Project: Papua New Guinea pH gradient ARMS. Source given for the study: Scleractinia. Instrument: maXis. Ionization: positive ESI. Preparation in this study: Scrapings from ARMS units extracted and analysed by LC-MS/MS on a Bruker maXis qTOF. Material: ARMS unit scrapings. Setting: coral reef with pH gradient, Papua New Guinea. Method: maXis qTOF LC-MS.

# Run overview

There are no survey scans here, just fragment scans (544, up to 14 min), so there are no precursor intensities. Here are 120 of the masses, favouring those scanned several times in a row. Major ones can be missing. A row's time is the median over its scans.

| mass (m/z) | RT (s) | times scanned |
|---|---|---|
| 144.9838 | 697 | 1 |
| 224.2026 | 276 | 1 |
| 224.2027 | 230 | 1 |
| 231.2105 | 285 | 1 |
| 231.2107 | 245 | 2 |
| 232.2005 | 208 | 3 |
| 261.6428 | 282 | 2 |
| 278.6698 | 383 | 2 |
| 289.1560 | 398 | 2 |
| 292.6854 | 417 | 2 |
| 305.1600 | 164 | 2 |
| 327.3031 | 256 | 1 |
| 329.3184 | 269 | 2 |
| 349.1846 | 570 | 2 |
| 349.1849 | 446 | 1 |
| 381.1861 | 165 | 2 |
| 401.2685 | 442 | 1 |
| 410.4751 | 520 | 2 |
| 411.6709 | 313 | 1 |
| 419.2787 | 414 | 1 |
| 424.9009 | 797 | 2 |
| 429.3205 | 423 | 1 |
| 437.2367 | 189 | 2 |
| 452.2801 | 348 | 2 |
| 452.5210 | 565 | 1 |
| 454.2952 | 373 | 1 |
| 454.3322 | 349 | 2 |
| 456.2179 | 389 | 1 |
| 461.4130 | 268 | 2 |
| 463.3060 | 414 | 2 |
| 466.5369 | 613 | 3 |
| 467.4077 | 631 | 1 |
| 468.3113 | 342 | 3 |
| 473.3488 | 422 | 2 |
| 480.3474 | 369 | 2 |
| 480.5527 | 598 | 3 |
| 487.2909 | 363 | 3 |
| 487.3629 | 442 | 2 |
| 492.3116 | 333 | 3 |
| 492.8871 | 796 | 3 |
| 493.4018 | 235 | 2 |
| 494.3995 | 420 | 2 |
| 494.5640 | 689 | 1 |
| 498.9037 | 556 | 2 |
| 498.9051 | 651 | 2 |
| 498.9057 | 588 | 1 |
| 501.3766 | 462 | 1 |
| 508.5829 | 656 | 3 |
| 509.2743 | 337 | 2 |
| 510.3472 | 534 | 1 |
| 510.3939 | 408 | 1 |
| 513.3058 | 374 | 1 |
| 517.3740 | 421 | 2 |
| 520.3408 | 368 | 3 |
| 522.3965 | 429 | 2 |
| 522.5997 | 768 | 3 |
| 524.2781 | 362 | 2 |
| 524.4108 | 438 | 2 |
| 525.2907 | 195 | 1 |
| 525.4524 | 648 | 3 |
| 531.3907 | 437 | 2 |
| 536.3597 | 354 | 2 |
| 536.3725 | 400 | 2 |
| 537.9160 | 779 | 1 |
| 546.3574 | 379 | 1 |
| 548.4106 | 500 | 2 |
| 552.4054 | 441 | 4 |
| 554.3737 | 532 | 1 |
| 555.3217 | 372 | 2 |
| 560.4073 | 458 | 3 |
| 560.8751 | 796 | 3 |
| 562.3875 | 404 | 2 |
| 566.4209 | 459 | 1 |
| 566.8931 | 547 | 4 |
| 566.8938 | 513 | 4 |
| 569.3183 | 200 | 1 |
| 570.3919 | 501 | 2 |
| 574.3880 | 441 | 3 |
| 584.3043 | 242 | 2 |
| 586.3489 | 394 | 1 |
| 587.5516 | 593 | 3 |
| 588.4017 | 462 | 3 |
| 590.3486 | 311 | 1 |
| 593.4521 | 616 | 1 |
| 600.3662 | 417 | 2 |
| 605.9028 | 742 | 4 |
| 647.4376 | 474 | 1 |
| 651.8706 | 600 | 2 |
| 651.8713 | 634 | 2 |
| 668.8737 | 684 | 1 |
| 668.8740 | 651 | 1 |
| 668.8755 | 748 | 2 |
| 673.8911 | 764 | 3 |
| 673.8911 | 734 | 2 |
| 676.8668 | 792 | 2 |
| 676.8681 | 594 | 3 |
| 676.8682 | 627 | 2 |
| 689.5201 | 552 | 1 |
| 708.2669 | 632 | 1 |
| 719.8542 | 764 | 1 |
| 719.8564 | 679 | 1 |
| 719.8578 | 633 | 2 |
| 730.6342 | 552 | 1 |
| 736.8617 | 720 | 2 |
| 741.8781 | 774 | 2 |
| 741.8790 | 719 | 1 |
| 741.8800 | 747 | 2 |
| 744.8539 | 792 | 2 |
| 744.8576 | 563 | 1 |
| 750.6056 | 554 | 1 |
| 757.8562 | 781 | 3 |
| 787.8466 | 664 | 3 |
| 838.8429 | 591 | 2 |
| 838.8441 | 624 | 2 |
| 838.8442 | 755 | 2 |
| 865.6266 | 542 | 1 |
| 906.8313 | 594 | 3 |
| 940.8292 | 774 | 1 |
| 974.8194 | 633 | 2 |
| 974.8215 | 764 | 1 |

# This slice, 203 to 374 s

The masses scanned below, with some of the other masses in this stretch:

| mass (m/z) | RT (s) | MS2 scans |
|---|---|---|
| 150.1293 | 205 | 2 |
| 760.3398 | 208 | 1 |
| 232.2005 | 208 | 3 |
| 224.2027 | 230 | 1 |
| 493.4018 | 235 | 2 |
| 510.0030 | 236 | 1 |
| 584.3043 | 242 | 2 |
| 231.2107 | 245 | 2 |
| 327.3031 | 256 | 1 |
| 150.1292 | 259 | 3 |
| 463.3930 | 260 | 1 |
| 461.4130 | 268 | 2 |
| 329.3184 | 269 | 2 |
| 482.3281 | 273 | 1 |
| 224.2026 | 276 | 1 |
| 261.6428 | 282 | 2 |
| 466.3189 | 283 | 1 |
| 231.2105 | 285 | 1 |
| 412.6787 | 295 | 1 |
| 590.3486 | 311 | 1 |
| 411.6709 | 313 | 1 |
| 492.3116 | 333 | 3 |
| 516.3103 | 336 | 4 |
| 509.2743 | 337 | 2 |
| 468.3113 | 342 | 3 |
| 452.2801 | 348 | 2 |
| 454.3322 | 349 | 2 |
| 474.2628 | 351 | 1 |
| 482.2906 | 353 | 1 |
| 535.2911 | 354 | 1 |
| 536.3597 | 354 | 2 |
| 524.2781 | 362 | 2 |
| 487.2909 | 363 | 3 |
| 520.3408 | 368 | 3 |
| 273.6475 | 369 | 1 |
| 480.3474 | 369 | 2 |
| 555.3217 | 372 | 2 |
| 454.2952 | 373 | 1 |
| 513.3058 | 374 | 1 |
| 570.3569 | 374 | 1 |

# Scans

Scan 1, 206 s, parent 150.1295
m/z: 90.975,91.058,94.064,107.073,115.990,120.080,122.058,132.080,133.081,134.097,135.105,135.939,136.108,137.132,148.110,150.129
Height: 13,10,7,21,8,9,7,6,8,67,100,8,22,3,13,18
Ion formula probably C10H16N+. (p = 0.90).
Peaks:
- 150.129 = C10H16N+ (precursor)
- 134.097 = C9H12N+ (loss of CH4)
- 120.080 = C8H10N+ (loss of C2H6)
- 94.064 = C6H8N+ (loss of C4H8)

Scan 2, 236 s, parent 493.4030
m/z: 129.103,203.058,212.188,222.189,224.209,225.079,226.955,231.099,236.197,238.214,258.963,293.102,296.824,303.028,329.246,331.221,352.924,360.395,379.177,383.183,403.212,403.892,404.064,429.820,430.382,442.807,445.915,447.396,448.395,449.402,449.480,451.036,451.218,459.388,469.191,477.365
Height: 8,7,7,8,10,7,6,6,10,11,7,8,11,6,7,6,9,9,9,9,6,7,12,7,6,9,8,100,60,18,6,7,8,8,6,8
Ion formula probably C29H53N2O4+. This scan alone may not settle the call.

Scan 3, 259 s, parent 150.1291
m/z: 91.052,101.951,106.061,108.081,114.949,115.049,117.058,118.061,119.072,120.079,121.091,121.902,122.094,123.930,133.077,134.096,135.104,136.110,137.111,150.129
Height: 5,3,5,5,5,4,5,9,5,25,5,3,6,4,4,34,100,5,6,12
Ion formula probably C10H16N+. (p = 0.90).
Peaks:
- 150.129 = C10H16N+ (precursor)
- 136.110 = C9H14N+ (loss of CH2)
- 134.096 = C9H12N+ (loss of CH4)
- 120.079 = C8H10N+ (loss of C2H6)
- 108.081 = C7H10N+ (loss of C3H6)
- 91.052 = C7H7+ (loss of C3H9N)

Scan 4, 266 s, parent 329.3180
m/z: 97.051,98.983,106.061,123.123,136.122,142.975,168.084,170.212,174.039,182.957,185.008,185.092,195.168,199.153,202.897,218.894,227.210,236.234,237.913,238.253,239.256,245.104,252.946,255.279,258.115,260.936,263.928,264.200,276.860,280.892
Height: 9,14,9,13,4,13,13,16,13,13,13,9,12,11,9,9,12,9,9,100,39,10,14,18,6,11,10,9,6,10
Ion formula probably C19H41N2O2+. This scan alone may not settle the call. Some main peaks are unassigned, so the spectrum may be mixed.

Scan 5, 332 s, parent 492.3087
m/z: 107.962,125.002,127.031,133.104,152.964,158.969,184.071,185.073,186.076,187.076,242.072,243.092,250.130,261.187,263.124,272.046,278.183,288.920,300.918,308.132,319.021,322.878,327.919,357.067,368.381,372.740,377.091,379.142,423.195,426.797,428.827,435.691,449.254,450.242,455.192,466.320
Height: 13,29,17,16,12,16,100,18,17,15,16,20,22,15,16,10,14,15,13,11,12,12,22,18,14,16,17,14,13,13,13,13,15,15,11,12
The ion is C24H47NO7P+. This scan alone may not settle the call.

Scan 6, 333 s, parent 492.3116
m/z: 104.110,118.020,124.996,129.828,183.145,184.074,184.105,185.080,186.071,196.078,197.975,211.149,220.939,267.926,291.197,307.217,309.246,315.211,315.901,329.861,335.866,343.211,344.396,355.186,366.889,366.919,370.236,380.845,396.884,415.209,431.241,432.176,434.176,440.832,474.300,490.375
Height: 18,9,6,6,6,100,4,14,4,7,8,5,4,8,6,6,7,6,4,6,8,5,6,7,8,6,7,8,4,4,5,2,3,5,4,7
The ion is C24H47NO7P+. (p = 0.93). Class: Glycerophospholipids.
Peaks:
- 355.186 = C15H32O7P+ (loss of C9H15N)
- 315.211 = C17H32O3P+ (loss of C7H15NO4)
- 211.149 = C16H19+

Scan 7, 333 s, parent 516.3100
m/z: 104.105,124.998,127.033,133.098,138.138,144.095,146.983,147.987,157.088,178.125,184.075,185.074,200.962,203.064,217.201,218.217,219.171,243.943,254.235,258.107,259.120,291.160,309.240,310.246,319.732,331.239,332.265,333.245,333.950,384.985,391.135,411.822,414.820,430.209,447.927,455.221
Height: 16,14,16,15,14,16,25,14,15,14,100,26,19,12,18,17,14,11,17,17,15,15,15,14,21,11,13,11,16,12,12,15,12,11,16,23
A weak lead: LPC 18:4, C26H46NO7P, [M+H]+. This scan alone may not settle the call. (p = 0.54).
Peaks:
- 310.246 = C15H37NO3P+
- 309.240 = C19H33O3+
- 291.160 = C17H23O4+
- 258.107 = C8H21NO6P+
- 146.983 = C4H4O4P+
- 124.998 = C2H6O4P+
- 104.105 = C5H14NO+

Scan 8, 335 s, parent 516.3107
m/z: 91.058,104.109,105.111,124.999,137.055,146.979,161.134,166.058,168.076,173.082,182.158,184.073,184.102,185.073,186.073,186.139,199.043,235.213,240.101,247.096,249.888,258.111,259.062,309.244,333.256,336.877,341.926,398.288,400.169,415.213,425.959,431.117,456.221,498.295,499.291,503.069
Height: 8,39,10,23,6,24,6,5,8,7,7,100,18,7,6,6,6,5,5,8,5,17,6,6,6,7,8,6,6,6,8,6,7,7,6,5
A weak lead: LPC 18:4, C26H46NO7P, [M+H]+. (p = 0.58).
Peaks:
- 498.295 = C26H45NO6P+ (loss of H2O)
- 309.244 = C19H33O3+
- 186.073 = C8H12NO4+
- 168.076 = C5H15NO3P+
- 124.999 = C2H6O4P+

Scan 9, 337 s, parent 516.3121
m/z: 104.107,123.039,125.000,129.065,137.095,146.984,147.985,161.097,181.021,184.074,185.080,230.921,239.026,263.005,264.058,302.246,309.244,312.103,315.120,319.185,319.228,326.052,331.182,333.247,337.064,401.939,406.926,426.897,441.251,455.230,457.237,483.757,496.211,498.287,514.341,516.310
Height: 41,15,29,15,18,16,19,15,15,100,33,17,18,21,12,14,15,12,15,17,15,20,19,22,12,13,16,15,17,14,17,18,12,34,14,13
Ion formula probably C26H47NO7P+. This scan alone may not settle the call.

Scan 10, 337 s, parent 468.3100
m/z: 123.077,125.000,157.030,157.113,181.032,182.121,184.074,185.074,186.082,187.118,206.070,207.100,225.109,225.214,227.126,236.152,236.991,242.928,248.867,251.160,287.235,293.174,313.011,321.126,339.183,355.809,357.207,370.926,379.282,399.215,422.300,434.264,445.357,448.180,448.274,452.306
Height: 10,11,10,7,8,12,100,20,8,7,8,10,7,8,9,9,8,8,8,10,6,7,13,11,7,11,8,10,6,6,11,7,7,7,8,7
Ion formula probably C22H47NO7P+. (p = 0.75). Class: Glycerophospholipids.
Peaks:
- 434.264 = C21H41NO6P+
- 422.300 = C21H45NO5P+ (loss of CH2O2)
- 287.235 = C20H31O+
- 251.160 = C15H23O3+
- 227.126 = C12H19O4+
- 225.109 = C12H17O4+
- 207.100 = C12H15O3+
- 125.000 = C2H6O4P+

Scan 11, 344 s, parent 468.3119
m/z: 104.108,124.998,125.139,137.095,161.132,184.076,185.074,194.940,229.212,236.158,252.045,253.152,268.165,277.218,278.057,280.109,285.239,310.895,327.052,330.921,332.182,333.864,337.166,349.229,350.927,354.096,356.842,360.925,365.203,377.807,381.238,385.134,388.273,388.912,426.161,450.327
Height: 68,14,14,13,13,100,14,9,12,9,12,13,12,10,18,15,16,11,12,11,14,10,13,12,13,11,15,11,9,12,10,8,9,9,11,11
Ion formula probably C22H47NO7P+. (p = 0.85). Class: Glycerophospholipids.
Peaks:
- 381.238 = C18H38O6P+ (loss of C4H9NO)
- 332.182 = C12H31NO7P+ (loss of C10H16)
- 285.239 = C17H33O3+ (loss of C5H14NO4P)
- 268.165 = C11H27NO4P+
- 184.076 = C12H10NO+
- 161.132 = C12H17+
- 137.095 = C9H13O+
- 124.998 = C2H6O4P+
- 104.108 = C5H14NO+

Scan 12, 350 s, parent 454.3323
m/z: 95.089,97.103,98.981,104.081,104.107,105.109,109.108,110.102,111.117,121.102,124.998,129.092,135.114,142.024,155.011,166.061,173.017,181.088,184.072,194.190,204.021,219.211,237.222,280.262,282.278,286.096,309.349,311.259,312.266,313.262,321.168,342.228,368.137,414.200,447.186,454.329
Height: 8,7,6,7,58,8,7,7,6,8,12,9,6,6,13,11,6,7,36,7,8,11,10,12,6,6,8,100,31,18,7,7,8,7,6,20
The ion is C22H49NO6P+. This scan alone may not settle the call. (p = 0.93).
Peaks:
- 454.329 = C22H49NO6P+ (precursor)
- 311.259 = C19H35O3+
- 282.278 = C18H36NO+
- 237.222 = C16H29O+
- 219.211 = C16H27+
- 194.190 = C13H24N+
- 184.072 = C5H15NO4P+
- 166.061 = C5H13NO3P+
- 142.024 = C2H9NO4P+
- 129.092 = C7H13O2+
- 124.998 = C2H6O4P+
- 121.102 = C9H13+
- 111.117 = C8H15+
- 104.107 = C5H14NO+
- 97.103 = C7H13+

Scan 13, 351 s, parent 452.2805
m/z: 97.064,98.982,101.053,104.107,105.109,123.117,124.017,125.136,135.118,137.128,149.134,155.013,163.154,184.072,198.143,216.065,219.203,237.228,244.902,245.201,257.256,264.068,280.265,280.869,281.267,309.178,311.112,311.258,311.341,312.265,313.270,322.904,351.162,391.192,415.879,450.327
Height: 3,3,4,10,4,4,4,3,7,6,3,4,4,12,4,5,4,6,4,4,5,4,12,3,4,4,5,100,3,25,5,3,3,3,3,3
The ion is C21H43NO7P+. (p = 0.99). Class: Glycerophospholipids.
Peaks:
- 311.258 = C19H35O3+ (loss of C2H8NO4P)
- 280.265 = C18H34NO+ (loss of C3H9O6P)
- 184.072 = C5H15NO4P+
- 135.118 = C10H15+
- 104.107 = C5H14NO+

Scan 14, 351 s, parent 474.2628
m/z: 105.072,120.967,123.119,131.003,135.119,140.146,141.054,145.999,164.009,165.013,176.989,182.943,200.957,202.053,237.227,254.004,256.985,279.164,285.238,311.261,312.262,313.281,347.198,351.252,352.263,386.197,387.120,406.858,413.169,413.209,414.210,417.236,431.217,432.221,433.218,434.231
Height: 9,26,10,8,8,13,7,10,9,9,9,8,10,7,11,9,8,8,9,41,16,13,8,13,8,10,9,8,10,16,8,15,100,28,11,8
Likely the lipid LPE 16:1 (C21H42NO7P, [M+Na]+). (p = 0.75).
Peaks:
- 431.217 = C19H37NaO7P+ (loss of C2H5N)
- 413.209 = C19H35NaO6P+ (loss of C2H7NO)
- 352.263 = C17H39NO4P+ (loss of C4H3NaO3)
- 351.252 = C19H36NaO4+ (loss of C2H6NO3P)
- 141.054 = C7H9O3+
- 120.967 = C2H2O4P+

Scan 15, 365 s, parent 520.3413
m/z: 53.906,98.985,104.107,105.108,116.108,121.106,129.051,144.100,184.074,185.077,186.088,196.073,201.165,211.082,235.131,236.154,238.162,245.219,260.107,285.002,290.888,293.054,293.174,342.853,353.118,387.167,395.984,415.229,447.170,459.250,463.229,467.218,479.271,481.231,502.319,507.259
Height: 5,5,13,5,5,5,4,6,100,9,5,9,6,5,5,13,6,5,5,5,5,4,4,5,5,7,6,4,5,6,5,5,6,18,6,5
A weak lead: LPC 18:2, C26H50NO7P, [M+H]+. (p = 0.60).
Peaks:
- 235.131 = C14H19O3+
- 201.165 = C15H21+
- 186.088 = C5H17NO4P+
- 144.100 = C7H14NO2+
- 116.108 = C6H14NO+
- 104.107 = C5H14NO+
- 98.985 = H4O4P+

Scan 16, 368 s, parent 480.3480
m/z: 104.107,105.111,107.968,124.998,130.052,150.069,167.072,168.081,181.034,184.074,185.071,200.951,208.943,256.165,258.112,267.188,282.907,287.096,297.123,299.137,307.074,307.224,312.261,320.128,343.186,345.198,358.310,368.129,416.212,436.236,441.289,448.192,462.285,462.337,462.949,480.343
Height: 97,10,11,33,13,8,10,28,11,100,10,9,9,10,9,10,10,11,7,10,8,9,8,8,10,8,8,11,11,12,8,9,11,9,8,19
Ion formula probably C24H51NO6P+.

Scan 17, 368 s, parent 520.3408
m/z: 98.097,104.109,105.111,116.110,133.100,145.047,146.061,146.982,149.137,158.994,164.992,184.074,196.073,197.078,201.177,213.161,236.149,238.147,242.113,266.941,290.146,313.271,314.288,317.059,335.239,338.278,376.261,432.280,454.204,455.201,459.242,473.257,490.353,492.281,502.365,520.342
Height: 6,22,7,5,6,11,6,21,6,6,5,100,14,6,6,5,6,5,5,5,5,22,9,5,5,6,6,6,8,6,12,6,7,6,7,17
A weak lead: LPC 18:2, C26H50NO7P, [M+H]+. (p = 0.58).
Peaks:
- 520.342 = C26H51NO7P+ (precursor)
- 376.261 = C19H39NO4P+ (loss of C7H12O3)
- 338.278 = C17H41NO3P+ (loss of C9H10O4)
- 313.271 = C19H37O3+
- 242.113 = C8H21NO5P+
- 213.161 = C16H21+
- 196.073 = C6H15NO4P+
- 146.982 = C4H4O4P+
- 146.061 = C9H8NO+
- 145.047 = C6H9O4+
- 133.100 = C10H13+
- 98.097 = C6H12N+

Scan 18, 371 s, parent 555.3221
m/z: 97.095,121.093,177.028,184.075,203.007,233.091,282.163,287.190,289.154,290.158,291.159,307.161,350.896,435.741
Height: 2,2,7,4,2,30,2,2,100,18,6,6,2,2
The ion is C24H54NaO8P2+. (p = 0.98). Class: Organic phosphoric acids and derivatives.
Peaks:
- 307.161 = C12H29NaO5P+
- 177.028 = C4H11NaO4P+

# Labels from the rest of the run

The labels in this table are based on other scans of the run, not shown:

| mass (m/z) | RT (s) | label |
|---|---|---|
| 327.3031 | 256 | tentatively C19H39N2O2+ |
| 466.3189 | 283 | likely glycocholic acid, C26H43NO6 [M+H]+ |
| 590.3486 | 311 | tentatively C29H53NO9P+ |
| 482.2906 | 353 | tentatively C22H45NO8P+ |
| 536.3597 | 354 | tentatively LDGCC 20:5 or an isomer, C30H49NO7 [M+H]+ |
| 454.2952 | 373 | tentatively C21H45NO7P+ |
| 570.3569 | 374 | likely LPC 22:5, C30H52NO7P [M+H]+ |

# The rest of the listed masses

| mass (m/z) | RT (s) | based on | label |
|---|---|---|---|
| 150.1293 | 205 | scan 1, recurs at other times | tentatively C10H16N+ (perhaps background, or a peak's tail) |
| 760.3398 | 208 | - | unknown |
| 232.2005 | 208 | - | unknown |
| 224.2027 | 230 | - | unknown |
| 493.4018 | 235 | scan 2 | tentatively C29H53N2O4+ |
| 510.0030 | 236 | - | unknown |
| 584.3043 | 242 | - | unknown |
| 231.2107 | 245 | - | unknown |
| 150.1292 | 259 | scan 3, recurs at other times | tentatively C10H16N+ (perhaps background, or a peak's tail) |
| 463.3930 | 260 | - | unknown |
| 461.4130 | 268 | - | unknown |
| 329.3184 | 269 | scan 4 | tentatively C19H41N2O2+ (the spectrum may be mixed) |
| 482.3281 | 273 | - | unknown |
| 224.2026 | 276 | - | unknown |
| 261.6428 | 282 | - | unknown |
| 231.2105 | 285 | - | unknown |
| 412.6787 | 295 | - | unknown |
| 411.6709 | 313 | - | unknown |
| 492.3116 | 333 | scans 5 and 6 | probably C24H47NO7P+ |
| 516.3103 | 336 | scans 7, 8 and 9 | tentatively LPC 18:4, C26H46NO7P [M+H]+ |
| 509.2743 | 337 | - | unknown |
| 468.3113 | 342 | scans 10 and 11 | tentatively C22H47NO7P+ |
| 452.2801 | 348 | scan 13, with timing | probably [M+H]+ of the molecule that gives 474.2628 (likely LPE 16:1) |
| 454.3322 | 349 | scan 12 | probably C22H49NO6P+ |
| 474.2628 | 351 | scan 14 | likely LPE 16:1, C21H42NO7P [M+Na]+ |
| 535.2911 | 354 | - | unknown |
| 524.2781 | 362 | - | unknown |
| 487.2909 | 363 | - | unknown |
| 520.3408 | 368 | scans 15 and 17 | tentatively LPC 18:2, C26H50NO7P [M+H]+ |
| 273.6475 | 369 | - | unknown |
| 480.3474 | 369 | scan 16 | tentatively C24H51NO6P+ |
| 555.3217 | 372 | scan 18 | C24H54NaO8P2+ |
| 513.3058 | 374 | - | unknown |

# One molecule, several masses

- At 351 s, 2 masses probably come from one molecule, likely LPE 16:1 (C21H42NO7P): 474.2628 [M+Na]+ and 452.2801 [M+H]+.